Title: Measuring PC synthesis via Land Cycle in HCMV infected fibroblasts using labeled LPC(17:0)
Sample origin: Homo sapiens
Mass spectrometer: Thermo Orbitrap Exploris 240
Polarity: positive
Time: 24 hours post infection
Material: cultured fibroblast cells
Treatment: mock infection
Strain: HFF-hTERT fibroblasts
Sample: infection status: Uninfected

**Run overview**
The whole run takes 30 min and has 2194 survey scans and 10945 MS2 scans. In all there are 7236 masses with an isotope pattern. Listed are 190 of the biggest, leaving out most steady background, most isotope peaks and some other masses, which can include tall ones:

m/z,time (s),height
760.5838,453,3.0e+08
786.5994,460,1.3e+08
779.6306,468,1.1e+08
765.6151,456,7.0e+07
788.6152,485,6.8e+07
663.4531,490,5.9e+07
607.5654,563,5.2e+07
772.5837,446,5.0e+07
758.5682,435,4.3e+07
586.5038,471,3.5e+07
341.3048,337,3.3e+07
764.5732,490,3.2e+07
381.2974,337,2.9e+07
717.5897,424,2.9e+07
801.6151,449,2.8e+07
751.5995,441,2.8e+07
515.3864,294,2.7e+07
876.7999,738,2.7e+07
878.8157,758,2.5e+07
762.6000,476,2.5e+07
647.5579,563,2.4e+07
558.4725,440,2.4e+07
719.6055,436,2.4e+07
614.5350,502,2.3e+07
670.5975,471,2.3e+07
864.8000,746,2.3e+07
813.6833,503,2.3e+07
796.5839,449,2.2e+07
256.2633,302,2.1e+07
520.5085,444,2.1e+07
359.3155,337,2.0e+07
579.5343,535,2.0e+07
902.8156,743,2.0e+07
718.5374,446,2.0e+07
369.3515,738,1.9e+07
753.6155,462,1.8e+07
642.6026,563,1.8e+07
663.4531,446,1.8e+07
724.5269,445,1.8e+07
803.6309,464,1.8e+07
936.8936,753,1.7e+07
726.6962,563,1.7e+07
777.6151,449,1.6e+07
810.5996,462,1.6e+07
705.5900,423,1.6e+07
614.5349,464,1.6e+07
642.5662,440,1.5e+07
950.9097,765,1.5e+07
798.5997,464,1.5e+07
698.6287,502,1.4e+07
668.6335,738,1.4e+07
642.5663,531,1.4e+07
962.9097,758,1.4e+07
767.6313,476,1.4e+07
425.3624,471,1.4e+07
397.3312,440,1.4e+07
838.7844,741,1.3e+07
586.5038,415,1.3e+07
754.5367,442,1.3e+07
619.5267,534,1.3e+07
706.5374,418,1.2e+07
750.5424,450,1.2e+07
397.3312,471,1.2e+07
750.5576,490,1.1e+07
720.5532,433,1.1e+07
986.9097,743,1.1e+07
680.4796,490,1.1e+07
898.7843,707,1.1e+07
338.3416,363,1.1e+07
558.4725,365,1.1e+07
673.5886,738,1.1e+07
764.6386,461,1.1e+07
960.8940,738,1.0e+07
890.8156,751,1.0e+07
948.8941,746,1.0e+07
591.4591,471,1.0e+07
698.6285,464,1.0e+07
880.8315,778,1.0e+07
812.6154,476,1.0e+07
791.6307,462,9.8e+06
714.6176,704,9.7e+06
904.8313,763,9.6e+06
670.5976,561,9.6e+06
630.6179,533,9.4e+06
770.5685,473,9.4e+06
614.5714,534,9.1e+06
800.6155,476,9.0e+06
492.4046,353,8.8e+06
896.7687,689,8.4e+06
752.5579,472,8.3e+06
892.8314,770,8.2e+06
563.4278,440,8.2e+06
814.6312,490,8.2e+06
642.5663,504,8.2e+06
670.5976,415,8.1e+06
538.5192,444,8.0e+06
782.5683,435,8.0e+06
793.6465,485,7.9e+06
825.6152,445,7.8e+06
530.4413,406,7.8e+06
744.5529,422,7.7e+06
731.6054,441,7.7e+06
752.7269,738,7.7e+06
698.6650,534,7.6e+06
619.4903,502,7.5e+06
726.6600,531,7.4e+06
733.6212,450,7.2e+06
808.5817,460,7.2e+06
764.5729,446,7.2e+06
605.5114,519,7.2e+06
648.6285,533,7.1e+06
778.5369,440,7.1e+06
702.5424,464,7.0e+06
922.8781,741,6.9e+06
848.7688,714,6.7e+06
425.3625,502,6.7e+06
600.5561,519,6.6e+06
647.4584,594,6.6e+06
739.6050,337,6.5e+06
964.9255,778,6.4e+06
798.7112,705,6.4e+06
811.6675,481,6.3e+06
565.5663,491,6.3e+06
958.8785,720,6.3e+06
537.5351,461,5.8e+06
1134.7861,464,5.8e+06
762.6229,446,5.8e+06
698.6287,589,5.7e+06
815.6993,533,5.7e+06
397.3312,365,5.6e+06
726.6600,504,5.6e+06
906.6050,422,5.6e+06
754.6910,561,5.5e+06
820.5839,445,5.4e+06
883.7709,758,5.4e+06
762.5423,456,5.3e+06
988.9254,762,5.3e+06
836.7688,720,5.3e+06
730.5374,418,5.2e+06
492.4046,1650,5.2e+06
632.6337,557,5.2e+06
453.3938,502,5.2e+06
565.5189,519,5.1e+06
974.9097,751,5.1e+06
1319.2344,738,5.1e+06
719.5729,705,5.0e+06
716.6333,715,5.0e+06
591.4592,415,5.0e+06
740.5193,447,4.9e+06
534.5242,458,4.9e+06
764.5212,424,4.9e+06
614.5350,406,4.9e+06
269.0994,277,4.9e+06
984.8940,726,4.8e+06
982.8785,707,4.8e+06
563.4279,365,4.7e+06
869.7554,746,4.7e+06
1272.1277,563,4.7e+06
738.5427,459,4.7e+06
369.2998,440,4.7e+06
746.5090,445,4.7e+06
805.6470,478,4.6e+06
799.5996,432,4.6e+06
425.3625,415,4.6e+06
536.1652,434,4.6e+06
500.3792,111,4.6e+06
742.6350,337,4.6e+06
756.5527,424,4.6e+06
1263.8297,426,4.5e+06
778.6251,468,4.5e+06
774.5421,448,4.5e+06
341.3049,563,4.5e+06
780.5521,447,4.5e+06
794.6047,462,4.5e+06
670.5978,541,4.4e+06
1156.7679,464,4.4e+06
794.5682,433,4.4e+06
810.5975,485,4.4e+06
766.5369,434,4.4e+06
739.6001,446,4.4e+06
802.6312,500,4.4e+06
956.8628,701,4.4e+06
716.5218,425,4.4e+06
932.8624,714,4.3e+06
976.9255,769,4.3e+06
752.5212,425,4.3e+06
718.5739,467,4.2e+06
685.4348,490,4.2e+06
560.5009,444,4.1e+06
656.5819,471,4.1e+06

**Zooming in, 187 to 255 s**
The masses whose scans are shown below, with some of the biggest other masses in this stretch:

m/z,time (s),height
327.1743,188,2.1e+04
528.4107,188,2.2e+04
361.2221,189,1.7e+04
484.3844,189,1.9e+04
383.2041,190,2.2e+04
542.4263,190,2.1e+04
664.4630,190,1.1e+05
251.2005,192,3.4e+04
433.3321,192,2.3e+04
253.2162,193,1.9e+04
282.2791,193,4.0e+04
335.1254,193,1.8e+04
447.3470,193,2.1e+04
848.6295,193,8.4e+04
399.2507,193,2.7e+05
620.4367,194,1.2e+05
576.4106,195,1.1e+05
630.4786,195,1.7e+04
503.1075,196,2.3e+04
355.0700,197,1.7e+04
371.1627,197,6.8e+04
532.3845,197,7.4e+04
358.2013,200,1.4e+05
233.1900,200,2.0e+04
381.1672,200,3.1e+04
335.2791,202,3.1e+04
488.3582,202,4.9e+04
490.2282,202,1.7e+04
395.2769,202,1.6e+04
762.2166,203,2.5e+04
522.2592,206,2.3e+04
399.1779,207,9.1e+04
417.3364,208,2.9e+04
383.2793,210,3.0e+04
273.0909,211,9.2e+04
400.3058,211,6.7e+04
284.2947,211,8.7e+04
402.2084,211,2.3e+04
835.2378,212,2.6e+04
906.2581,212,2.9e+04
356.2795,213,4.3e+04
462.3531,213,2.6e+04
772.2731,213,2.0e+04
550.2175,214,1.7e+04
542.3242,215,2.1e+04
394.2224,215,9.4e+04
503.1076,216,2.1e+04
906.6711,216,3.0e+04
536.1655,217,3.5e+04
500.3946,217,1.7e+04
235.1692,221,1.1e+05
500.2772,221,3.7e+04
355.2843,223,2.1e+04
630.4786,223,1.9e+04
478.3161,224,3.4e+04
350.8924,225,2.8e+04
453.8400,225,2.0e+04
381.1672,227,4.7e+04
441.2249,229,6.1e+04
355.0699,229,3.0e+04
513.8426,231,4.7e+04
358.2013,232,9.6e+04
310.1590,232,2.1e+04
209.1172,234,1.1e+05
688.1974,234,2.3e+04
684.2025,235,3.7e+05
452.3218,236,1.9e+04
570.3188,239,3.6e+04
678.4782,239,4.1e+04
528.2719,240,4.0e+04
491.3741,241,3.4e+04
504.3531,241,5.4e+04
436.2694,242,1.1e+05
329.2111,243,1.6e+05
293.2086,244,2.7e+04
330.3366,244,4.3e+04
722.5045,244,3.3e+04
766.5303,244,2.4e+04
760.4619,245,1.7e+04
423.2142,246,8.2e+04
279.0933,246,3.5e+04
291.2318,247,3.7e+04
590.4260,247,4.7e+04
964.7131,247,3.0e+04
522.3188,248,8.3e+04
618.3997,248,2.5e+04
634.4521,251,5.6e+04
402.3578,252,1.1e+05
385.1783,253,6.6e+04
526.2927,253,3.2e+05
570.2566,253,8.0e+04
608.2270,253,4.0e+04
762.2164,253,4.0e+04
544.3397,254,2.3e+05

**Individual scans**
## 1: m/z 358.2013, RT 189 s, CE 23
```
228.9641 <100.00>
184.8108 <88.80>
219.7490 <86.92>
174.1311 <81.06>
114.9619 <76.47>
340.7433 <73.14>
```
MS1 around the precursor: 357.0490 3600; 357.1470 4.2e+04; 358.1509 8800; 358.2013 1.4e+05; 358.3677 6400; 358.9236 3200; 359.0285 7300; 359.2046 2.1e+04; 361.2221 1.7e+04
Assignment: Best ion formula, uncertain: C21H28NO4+. This scan alone may not settle the call.

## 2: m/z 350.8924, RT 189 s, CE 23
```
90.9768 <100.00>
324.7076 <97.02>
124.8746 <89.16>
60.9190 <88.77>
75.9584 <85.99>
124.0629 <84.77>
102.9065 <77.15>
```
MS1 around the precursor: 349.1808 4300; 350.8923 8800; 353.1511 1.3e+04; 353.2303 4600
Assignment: Reads as inorganic or metal-containing ion.

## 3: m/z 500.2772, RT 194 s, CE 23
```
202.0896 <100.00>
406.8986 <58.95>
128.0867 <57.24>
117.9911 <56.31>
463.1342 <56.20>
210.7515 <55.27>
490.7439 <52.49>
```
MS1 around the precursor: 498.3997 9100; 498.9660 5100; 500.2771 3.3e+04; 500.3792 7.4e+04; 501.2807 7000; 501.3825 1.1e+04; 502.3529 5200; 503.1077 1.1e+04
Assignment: Best ion formula, uncertain: C25H43NO7P+. This scan alone may not settle the call. The spectrum may be mixed.

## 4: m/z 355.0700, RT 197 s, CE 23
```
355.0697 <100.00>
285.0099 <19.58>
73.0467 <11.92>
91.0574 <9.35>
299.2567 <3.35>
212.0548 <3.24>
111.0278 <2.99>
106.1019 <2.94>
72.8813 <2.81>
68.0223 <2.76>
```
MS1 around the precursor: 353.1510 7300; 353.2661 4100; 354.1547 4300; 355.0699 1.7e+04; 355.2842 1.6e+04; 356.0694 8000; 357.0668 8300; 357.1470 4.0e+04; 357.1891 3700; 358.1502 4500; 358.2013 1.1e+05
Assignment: Reads as siloxane background ion.

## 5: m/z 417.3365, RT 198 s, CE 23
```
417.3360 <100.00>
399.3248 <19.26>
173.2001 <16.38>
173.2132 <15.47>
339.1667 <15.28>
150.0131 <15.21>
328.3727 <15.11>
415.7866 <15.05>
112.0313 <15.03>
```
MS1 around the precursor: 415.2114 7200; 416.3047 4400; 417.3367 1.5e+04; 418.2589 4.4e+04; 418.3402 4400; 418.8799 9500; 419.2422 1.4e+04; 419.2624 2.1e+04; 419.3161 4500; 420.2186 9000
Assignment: The ion is C27H45O3+. This scan alone may not settle the call.

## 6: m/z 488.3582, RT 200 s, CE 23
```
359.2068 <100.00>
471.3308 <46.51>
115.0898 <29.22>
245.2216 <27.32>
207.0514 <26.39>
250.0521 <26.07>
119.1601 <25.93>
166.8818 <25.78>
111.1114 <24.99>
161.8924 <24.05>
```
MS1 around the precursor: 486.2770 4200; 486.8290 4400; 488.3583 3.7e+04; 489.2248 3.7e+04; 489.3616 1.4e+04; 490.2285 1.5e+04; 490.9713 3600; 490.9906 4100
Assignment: Best ion formula, uncertain: C26H50NO7+. This scan alone may not settle the call.

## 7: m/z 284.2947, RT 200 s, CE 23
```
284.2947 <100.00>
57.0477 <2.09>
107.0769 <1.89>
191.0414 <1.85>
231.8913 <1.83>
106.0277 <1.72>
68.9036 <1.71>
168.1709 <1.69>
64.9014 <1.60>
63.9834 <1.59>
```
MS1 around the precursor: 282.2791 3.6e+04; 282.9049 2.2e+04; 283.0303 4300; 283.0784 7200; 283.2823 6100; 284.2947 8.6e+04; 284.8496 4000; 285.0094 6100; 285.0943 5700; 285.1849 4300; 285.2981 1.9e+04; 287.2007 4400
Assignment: Best ion formula, uncertain: C18H38NO+.

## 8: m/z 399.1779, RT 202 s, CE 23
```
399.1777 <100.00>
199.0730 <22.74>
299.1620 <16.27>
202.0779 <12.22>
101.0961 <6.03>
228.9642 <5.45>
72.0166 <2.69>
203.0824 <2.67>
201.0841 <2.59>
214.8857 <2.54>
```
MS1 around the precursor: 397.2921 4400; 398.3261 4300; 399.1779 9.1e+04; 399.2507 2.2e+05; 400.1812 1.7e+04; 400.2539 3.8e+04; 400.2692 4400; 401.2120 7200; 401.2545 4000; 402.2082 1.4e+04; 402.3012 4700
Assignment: Best ion formula, uncertain: C21H28NaO6+. This scan alone may not settle the call. The spectrum may be mixed.
Annotated peaks:
  m/z 399.1777 precursor
  m/z 299.1620 C17H24NaO3+ (C4H4O3 lost)
  m/z 202.0779 C16H10+•
  m/z 199.0730 C11H12NaO2+
  m/z 101.0961 C6H13O+

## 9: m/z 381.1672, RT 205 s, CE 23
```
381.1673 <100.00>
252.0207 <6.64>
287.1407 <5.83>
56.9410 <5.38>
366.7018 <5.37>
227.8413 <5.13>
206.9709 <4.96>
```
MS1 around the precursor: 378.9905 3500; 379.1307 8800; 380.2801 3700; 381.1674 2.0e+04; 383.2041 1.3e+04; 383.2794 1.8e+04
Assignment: Best ion formula, uncertain: C21H26NaO5+. This ion alone may not settle the call.

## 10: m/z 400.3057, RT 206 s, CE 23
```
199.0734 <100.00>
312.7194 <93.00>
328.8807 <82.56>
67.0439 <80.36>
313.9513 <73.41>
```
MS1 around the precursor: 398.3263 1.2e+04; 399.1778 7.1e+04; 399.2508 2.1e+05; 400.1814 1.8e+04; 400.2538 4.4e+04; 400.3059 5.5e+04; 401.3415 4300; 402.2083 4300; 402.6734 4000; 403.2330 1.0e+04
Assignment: Best ion formula, uncertain: C22H42NO5+. The spectrum may be mixed.

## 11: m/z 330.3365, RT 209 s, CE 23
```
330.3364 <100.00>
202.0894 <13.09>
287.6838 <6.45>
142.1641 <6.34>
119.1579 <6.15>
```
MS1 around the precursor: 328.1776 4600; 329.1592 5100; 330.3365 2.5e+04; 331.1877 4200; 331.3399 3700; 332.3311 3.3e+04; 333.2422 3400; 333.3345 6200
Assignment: Best ion formula, uncertain: C20H44NO2+.

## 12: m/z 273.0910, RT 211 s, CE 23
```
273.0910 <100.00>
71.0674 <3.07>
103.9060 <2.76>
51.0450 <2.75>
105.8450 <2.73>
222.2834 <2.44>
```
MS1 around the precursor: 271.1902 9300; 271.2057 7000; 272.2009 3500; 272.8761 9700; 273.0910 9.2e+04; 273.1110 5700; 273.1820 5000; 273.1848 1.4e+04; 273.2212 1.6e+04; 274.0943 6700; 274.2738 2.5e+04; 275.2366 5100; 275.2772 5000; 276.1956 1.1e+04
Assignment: Best ion formula, uncertain: C19H13O2+. This scan alone may not settle the call.

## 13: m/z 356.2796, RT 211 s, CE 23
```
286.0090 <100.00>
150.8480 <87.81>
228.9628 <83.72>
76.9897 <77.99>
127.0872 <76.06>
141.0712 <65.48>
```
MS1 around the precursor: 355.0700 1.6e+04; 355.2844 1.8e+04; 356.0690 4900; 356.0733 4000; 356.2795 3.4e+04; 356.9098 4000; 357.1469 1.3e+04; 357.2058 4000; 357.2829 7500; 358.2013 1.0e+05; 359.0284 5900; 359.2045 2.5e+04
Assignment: Best ion formula, uncertain: C20H38NO4+. This scan alone may not settle the call.

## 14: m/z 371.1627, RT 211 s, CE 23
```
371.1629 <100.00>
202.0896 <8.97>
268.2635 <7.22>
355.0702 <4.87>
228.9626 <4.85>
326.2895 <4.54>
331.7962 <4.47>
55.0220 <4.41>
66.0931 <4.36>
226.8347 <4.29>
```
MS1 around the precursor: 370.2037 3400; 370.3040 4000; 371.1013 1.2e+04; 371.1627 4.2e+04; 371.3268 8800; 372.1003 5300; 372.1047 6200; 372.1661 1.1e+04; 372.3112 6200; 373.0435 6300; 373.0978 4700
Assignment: Reads as siloxane background ion. This scan alone may not settle the call.

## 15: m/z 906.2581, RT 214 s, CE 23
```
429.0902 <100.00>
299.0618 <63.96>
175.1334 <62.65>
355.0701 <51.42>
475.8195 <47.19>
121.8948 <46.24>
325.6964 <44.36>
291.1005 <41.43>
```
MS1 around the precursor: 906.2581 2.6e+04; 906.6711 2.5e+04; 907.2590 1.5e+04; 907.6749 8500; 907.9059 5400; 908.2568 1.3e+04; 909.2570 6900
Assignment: Reads as siloxane background ion. This scan alone may not settle the call.

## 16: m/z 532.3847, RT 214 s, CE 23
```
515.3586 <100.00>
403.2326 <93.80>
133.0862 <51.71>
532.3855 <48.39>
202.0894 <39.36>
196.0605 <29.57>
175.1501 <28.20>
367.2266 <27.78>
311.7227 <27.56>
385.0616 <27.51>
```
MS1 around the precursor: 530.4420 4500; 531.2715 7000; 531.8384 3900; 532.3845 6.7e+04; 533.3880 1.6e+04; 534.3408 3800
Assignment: The ion is C28H54NO8+. Likely class: Benzene and substituted derivatives. This scan alone may not settle the call.
Annotated peaks:
  m/z 532.3855 precursor
  m/z 515.3586 C28H51O8+ (NH3 lost)
  m/z 403.2326 C20H35O8+ (C8H19N lost)
  m/z 196.0605 C9H10NO4+

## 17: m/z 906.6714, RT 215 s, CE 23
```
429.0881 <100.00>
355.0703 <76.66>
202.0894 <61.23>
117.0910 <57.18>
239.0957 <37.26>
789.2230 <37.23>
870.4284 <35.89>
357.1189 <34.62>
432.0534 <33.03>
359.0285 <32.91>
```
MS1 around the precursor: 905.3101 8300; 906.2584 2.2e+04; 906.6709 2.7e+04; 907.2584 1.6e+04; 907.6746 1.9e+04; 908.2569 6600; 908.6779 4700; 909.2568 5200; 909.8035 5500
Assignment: Best ion formula, uncertain: C45H96NO16+. This spectrum alone may not be enough to confirm it. The spectrum may be mixed.

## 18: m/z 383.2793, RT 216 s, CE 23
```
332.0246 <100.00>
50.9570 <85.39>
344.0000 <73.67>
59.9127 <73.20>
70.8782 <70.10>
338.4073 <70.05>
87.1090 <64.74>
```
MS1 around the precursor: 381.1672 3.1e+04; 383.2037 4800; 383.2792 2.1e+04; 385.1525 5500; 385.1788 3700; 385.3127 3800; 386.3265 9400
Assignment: Best ion formula, uncertain: C22H39O5+. This scan alone may not settle the call. Some main peaks are unassigned, so the spectrum may be mixed.

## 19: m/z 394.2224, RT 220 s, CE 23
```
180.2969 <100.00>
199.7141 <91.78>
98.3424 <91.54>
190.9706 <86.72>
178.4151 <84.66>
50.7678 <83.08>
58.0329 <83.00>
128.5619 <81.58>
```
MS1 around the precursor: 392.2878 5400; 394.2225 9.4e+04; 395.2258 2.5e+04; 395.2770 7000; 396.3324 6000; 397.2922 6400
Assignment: Best ion formula, uncertain: C21H32NO6+. This ion alone may not settle the call. Some main peaks are unassigned, so the spectrum may be mixed.

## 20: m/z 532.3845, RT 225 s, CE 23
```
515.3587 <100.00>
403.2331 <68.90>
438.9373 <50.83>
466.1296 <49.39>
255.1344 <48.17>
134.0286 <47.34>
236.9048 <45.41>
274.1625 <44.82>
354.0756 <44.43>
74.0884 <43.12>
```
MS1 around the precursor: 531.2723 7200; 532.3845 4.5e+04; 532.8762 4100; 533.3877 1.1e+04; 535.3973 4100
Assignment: The ion is C28H54NO8+. This scan alone may not settle the call. Some main peaks are unassigned, so the spectrum may be mixed.

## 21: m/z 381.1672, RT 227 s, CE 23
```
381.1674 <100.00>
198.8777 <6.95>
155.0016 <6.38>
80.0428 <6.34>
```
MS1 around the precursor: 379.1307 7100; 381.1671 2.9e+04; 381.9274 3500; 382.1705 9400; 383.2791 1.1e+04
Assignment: Best ion formula, uncertain: C21H26NaO5+. This ion alone may not settle the call.

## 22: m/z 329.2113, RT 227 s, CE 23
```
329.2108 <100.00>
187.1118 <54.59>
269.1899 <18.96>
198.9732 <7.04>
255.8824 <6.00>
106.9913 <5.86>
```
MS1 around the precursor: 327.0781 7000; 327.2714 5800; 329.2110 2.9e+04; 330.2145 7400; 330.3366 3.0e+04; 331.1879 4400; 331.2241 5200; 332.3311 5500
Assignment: Best ion formula, uncertain: C21H29O3+.
Annotated peaks:
  m/z 329.2108 precursor
  m/z 269.1899 C19H25O+ (C2H4O2 lost)
  m/z 187.1118 C13H15O+ (C8H14O2 lost)
Ranked candidates for C21H28O3 [M+H]+:
  CCc1c(C)ccc2c1C(=O)CC1C(C)(CC(=O)O)CCCC21C (15%)
  CC(=O)C1C(O)CC2C3CCC4=CC(=O)CCC4(C)C3=CCC21C (4%)
  something else (81%)

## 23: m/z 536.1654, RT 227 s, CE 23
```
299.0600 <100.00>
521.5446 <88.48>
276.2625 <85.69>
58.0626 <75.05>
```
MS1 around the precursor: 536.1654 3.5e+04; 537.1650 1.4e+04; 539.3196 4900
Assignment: Reads as siloxane background ion. This scan alone may not settle the call.

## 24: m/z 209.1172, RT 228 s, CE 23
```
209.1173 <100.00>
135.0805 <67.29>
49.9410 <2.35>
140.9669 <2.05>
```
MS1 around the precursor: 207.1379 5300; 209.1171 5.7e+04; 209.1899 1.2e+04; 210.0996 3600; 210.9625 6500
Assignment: C12H17O3+; most likely C12H16O3 as [M+H]+. No structure assigned.
Annotated peaks:
  m/z 209.1173 precursor
  m/z 135.0805 C9H11O+ (C3H6O2 lost)

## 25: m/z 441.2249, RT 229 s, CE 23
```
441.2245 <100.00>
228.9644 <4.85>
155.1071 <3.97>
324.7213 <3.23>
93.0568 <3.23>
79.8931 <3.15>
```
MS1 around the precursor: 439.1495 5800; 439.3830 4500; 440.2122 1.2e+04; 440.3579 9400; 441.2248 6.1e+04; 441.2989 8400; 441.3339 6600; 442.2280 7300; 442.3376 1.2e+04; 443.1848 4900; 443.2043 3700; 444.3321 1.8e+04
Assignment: Best ion formula, uncertain: C24H34NaO6+.

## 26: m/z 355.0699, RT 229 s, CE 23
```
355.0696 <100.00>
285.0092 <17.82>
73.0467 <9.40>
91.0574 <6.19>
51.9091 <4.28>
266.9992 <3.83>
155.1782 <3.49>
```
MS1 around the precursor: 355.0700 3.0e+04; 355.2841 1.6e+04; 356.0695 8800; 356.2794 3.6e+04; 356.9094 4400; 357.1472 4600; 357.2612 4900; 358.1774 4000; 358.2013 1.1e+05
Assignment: Reads as siloxane background ion.

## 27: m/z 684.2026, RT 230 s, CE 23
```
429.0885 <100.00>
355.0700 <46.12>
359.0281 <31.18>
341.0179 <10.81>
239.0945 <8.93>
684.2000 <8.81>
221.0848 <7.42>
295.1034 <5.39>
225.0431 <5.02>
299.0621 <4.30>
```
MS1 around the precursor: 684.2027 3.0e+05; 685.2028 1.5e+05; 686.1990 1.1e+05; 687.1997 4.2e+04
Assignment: Reads as siloxane background ion.

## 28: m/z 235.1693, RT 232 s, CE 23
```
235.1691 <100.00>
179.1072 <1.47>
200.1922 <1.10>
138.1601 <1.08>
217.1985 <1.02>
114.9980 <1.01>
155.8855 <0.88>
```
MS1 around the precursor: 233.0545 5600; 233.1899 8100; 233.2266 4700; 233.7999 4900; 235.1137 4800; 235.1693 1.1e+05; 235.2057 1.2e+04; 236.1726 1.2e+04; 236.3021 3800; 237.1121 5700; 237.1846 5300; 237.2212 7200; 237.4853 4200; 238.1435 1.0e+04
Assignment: C15H23O2+; most likely C15H22O2 as [M+H]+. No structure assigned.

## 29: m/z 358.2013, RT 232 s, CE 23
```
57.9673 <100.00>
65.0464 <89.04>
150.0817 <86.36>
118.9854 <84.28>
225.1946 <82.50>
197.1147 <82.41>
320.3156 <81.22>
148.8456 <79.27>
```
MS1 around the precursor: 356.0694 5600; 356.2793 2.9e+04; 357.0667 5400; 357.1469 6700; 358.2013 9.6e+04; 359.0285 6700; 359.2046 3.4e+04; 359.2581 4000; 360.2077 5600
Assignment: Best ion formula, uncertain: C21H28NO4+. This scan alone may not settle the call. Some main peaks are unassigned, so the spectrum may be mixed.

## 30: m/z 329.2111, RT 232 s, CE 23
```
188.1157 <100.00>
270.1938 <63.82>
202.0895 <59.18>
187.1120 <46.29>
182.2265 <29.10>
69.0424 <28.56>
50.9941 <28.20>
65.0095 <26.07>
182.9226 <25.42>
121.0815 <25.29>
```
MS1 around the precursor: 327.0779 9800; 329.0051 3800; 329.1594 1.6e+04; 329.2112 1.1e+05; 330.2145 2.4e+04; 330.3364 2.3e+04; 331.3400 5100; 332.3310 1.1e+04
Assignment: The ion is C21H29O3+. This scan alone may not settle the call. Some main peaks are unassigned, so the spectrum may be mixed.

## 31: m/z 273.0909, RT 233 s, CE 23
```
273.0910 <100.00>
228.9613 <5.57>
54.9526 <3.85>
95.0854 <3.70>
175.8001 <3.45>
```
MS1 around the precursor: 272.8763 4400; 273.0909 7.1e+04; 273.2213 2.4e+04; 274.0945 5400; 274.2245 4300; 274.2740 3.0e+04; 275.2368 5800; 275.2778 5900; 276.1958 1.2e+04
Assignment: Best ion formula, uncertain: C19H13O2+. This scan alone may not settle the call.

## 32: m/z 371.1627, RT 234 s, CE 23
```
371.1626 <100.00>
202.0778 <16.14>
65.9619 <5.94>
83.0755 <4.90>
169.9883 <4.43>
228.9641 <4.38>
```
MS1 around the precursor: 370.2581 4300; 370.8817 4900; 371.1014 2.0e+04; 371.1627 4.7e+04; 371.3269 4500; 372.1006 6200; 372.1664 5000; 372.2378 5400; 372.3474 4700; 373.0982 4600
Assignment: Reads as siloxane background ion. This scan alone may not settle the call.

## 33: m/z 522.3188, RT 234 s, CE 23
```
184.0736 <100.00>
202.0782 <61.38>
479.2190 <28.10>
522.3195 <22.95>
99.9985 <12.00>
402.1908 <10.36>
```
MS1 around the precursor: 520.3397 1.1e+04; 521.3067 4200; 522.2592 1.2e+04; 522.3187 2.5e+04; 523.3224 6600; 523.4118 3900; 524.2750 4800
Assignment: Best ion formula, uncertain: C25H49NO8P+.
Annotated peaks:
  m/z 522.3195 precursor
  m/z 184.0736 C5H15NO4P+

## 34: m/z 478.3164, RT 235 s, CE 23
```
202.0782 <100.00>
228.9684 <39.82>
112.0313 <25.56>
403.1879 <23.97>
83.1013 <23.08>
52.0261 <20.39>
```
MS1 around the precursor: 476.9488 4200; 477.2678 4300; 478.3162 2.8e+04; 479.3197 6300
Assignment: Best ion formula, uncertain: C27H44NO6+. This scan alone may not settle the call.
Annotated peaks:
  m/z 202.0782 C16H10+•

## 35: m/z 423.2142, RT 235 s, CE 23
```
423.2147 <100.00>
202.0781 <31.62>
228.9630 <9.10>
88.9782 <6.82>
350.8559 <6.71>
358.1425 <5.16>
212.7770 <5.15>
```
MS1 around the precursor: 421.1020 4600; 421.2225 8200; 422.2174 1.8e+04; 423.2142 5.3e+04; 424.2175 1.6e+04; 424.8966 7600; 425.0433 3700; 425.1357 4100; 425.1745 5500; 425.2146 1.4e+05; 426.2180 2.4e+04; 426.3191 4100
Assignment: Tentative formulas, best first: C19H36O8P+ 0.08.

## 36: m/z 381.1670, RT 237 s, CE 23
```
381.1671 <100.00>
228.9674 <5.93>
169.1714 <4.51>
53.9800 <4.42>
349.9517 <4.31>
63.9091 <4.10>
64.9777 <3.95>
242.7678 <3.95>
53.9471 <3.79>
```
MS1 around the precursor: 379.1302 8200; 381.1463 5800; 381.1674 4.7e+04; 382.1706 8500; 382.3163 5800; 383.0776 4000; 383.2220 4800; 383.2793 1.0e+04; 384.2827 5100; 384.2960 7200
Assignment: Best ion formula, uncertain: C21H26NaO5+. This ion alone may not settle the call.

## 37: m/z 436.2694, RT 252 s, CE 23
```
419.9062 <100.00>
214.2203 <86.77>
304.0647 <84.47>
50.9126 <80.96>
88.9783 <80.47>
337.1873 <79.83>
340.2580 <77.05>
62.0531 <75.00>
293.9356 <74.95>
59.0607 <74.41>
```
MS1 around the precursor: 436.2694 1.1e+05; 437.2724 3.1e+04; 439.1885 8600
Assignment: Best ion formula, uncertain: C24H38NO6+. This scan alone may not settle the call. Some main peaks are unassigned, so the spectrum may be mixed.

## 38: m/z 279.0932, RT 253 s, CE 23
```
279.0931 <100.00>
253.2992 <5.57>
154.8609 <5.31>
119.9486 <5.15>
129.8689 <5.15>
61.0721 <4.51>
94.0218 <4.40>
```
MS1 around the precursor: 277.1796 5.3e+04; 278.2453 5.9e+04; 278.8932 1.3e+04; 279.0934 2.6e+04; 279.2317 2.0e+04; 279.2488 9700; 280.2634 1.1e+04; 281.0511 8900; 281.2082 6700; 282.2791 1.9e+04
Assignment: Best ion formula, uncertain: C18H16OP+. This scan alone may not settle the call. The spectrum may be mixed.

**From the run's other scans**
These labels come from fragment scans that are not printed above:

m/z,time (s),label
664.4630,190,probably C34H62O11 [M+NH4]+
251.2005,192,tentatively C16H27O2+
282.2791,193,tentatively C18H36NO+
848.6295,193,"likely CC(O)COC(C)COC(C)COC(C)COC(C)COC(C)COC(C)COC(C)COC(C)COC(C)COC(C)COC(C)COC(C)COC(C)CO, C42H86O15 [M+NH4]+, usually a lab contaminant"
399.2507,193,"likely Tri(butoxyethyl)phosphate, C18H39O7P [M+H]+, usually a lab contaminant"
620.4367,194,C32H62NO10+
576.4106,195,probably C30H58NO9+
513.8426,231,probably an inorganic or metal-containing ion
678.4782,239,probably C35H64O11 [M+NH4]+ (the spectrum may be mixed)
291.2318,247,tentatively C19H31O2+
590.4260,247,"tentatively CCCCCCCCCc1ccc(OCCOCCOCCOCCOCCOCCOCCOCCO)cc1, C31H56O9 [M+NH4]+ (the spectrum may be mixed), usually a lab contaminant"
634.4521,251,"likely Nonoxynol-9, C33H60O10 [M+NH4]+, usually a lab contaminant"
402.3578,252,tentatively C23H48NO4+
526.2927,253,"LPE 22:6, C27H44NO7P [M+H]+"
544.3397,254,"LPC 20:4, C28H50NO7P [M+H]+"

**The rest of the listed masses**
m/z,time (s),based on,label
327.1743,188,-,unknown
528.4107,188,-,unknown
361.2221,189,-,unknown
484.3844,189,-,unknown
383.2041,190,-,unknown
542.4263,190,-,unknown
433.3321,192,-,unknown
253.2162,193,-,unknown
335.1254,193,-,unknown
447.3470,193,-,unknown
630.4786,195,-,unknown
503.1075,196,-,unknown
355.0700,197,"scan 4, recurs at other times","probably a siloxane background ion (perhaps background, or a peak's tail)"
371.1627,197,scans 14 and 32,probably a siloxane background ion
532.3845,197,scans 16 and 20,probably C28H54NO8+
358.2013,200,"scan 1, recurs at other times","tentatively C21H28NO4+ (perhaps background, or a peak's tail)"
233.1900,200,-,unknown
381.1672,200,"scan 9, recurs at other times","tentatively C21H26NaO5+ (perhaps background, or a peak's tail)"
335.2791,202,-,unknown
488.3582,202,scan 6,tentatively C26H50NO7+
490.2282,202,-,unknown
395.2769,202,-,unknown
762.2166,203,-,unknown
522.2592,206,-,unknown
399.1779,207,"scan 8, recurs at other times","tentatively C21H28NaO6+ (the spectrum may be mixed) (perhaps background, or a peak's tail)"
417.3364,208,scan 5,probably C27H45O3+
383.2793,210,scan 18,tentatively C22H39O5+ (the spectrum may be mixed)
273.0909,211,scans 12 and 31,tentatively C19H13O2+
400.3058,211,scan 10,tentatively C22H42NO5+ (the spectrum may be mixed)
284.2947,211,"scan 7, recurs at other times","tentatively C18H38NO+ (perhaps background, or a peak's tail)"
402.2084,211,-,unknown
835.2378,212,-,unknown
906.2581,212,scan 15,probably a siloxane background ion
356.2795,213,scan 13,tentatively C20H38NO4+
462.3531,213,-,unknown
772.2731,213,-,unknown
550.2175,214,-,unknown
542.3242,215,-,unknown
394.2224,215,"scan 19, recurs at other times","tentatively C21H32NO6+ (the spectrum may be mixed) (perhaps background, or a peak's tail)"
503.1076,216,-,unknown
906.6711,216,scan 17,tentatively C45H96NO16+ (the spectrum may be mixed)
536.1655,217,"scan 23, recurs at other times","probably a siloxane background ion (perhaps background, or a peak's tail)"
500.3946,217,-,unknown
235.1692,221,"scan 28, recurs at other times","probably C15H22O2 [M+H]+ (perhaps background, or a peak's tail)"
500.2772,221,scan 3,tentatively C25H43NO7P+ (the spectrum may be mixed)
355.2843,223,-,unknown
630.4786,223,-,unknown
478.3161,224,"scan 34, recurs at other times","tentatively C27H44NO6+ (perhaps background, or a peak's tail)"
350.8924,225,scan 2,probably an inorganic or metal-containing ion
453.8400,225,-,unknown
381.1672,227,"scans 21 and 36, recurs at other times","tentatively C21H26NaO5+ (perhaps background, or a peak's tail)"
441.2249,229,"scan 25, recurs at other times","tentatively C24H34NaO6+ (perhaps background, or a peak's tail)"
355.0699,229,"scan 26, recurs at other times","probably a siloxane background ion (perhaps background, or a peak's tail)"
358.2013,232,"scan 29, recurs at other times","tentatively C21H28NO4+ (the spectrum may be mixed) (perhaps background, or a peak's tail)"
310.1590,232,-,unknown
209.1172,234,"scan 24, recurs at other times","probably C12H16O3 [M+H]+ (perhaps background, or a peak's tail)"
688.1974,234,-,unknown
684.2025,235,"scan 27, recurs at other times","probably a siloxane background ion (perhaps background, or a peak's tail)"
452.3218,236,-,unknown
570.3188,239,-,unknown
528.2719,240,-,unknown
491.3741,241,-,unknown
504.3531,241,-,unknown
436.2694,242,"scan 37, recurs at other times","tentatively C24H38NO6+ (the spectrum may be mixed) (perhaps background, or a peak's tail)"
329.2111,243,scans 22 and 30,tentatively C21H29O3+
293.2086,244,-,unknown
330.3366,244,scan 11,tentatively C20H44NO2+
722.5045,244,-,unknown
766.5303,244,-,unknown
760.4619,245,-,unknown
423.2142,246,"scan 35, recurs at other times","unknown (perhaps background, or a peak's tail)"
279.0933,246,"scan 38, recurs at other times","tentatively C18H16OP+ (the spectrum may be mixed) (perhaps background, or a peak's tail)"
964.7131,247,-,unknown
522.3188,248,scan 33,tentatively C25H49NO8P+
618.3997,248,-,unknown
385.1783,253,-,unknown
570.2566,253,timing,probably [M+2Na-H]+ of the molecule that gives 526.2927 (LPE 22:6)
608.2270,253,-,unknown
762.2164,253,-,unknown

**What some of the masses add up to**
- At 253 s, 2 masses probably come from one molecule, LPE 22:6 (C27H44NO7P): 526.2927 [M+H]+ and 570.2566 [M+2Na-H]+.